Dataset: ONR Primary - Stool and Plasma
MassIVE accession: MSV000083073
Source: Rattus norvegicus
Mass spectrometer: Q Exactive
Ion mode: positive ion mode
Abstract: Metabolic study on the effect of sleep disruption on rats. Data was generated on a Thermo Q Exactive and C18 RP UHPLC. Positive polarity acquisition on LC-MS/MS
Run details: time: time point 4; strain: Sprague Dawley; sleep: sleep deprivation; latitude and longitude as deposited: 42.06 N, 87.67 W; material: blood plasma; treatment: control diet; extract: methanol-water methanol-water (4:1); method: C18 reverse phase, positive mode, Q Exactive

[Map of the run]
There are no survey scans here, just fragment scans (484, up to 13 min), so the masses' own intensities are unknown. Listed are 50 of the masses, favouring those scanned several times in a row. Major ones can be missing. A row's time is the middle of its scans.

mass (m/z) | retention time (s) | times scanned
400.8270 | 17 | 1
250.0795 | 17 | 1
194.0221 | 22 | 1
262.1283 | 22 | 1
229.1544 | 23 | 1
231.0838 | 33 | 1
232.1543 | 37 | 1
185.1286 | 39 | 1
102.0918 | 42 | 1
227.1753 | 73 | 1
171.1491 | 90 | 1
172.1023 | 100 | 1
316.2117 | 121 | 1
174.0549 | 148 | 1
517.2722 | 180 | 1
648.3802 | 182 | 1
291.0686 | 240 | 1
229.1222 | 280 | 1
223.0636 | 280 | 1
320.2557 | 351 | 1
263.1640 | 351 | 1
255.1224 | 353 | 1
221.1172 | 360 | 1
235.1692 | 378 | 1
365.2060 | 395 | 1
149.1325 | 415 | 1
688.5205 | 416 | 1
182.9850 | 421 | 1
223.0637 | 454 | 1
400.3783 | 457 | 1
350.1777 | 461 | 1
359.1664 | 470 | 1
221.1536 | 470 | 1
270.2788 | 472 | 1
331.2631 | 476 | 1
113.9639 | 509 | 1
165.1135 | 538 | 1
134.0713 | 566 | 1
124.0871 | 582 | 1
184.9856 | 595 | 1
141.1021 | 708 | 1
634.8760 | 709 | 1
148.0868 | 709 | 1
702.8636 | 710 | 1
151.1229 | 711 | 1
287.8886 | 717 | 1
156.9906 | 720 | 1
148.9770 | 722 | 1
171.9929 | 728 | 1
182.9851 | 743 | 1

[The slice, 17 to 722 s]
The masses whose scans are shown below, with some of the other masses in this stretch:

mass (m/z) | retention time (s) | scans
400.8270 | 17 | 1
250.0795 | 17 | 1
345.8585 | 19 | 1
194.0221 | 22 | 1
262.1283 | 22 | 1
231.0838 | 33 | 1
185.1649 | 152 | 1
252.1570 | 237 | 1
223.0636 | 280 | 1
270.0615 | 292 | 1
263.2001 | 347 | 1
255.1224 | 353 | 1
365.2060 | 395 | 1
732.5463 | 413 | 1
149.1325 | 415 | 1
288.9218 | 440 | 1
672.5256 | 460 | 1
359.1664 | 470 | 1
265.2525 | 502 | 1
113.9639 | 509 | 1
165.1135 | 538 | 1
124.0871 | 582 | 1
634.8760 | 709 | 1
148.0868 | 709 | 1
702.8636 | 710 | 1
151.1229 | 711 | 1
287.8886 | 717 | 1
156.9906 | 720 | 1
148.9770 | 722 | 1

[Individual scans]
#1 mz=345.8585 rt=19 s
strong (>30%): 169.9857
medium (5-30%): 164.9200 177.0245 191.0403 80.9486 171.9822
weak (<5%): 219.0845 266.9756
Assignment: Reads as inorganic or metal-containing ion. Confidence 0.80.

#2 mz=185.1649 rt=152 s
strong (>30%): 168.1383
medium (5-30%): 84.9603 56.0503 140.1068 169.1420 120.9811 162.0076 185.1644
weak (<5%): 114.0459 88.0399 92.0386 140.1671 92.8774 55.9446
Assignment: The ion is C10H21N2O+. Confidence 0.97. Likely class: Carboxylic acids and derivatives. This scan alone may not settle the call.
Annotated peaks: 56.0503 C3H6N+ loss of C7H15NO; 140.1068 C8H14NO+ loss of C2H7N; 168.1383 C10H18NO+ loss of NH3; 185.1644 precursor

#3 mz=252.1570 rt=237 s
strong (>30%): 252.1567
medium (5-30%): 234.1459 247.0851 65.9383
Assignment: Ion formula probably C12H23NNaO3+.

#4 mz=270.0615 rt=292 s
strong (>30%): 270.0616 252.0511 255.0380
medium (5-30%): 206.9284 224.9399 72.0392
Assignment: Ion formula probably C12H16NO2S2+. Confidence 0.73.
Annotated peaks: 252.0511 C12H14NOS2+ loss of H2O; 255.0380 C11H13NO2S2+•; 270.0616 precursor

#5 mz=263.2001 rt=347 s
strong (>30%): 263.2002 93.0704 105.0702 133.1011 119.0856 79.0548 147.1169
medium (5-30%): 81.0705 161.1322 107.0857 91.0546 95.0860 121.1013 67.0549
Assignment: A weak lead: FA 17:3;O, C17H28O3, [M+H-H2O]+. Confidence 0.69.
Annotated peaks: 67.0549 C5H7+ loss of C12H20O2; 79.0548 C6H7+ loss of C11H20O2; 81.0705 C6H9+ loss of C11H18O2; 91.0546 C7H7+ loss of C10H20O2; 93.0704 C7H9+ loss of C10H18O2; 95.0860 C7H11+ loss of C10H16O2; 105.0702 C8H9+ loss of C9H18O2; 107.0857 C8H11+ loss of C9H16O2; 119.0856 C9H11+ loss of C8H16O2; 121.1013 C9H13+ loss of C8H14O2; 133.1011 C10H13+ loss of C7H14O2; 147.1169 C11H15+ loss of C6H12O2; 161.1322 C12H17+ loss of C5H10O2; 263.2002 precursor

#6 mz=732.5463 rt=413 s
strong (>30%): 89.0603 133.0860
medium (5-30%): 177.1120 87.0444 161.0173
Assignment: Tentatively CCCCCCCCCCCCOCCOCCOCCOCCOCCOCCOCCOCCOCCOCCOCCOCCO or a related isomer (C36H74O13, [M+NH4]+). Confidence 0.59.
Annotated peaks: 87.0444 C4H7O2+; 89.0603 C4H9O2+; 133.0860 C6H13O3+; 177.1120 C8H17O4+

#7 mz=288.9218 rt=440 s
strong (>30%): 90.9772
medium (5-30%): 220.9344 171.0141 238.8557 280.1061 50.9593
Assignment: Reads as inorganic or metal-containing ion. Confidence 0.65.

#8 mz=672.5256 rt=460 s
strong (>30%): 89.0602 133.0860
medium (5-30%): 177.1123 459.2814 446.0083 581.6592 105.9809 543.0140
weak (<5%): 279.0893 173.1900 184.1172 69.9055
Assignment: C34H74NO11+; most likely C34H70O11 as [M+NH4]+. No structure assigned. Confidence 0.90. Likely class: Organooxygen compounds.
Candidates for C34H70O11 [M+NH4]+, with the chance of each: 0.28 CCCCCCCCCCCCCCOCCOCCOCCOCCOCCOCCOCCOCCOCCOCCO; 0.05 CCCCCCCCCCCCC(C)OCCOCCOCCOCCOCCOCCOCCOCCOCCOCCO (in silico); 0.67 something else
Annotated peaks: 89.0602 C4H9O2+; 133.0860 C6H13O3+; 173.1900 C11H25O+; 177.1123 C8H17O4+; 459.2814 C20H43O11+

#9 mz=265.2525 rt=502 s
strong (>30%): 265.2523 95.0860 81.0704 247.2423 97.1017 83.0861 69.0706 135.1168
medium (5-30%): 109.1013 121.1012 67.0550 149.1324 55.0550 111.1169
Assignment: C18H33O+; most likely C18H34O2 as [M+H-H2O]+. No structure assigned. Confidence 0.81.
Annotated peaks: 55.0550 C4H7+; 67.0550 C5H7+ loss of C13H26O; 69.0706 C5H9+ loss of C13H24O; 81.0704 C6H9+ loss of C12H24O; 83.0861 C6H11+ loss of C12H22O; 95.0860 C7H11+ loss of C11H22O; 97.1017 C7H13+ loss of C11H20O; 109.1013 C8H13+ loss of C10H20O; 111.1169 C8H15+ loss of C10H18O; 121.1012 C9H13+ loss of C9H20O; 135.1168 C10H15+ loss of C8H18O; 149.1324 C11H17+ loss of C7H16O; 247.2423 C18H31+ loss of H2O; 265.2523 precursor

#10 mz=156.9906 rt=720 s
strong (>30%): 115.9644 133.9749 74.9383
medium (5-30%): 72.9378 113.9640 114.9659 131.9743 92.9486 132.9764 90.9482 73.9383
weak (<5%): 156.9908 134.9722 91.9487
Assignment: Reads as inorganic or metal-containing ion. Confidence 0.80.

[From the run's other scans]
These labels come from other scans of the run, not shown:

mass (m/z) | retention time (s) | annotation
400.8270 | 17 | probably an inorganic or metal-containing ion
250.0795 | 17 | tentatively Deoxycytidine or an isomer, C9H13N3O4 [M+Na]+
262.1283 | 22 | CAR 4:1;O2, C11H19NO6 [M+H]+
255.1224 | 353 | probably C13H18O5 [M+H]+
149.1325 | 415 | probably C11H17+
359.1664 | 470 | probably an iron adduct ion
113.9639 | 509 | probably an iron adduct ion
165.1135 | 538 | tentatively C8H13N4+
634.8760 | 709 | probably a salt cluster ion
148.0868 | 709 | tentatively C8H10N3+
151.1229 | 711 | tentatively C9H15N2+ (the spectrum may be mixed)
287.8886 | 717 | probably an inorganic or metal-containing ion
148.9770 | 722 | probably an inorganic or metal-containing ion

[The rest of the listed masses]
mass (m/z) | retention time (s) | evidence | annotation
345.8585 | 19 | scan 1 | probably an inorganic or metal-containing ion
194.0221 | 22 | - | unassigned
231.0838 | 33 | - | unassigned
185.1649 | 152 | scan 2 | probably C10H21N2O+
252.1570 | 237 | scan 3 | tentatively C12H23NNaO3+
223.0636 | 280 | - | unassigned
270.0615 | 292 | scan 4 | tentatively C12H16NO2S2+
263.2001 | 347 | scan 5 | tentatively FA 17:3;O, C17H28O3 [M+H-H2O]+
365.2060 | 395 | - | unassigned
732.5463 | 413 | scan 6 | tentatively CCCCCCCCCCCCOCCOCCOCCOCCOCCOCCOCCOCCOCCOCCOCCOCCO or an isomer, C36H74O13 [M+NH4]+, usually a lab contaminant
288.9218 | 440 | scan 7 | probably an inorganic or metal-containing ion
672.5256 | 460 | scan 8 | probably C34H70O11 [M+NH4]+, in a PEG-type series, so probably a contaminant
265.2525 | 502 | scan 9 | probably C18H34O2 [M+H-H2O]+
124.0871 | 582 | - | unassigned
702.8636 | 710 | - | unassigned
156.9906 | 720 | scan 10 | probably an inorganic or metal-containing ion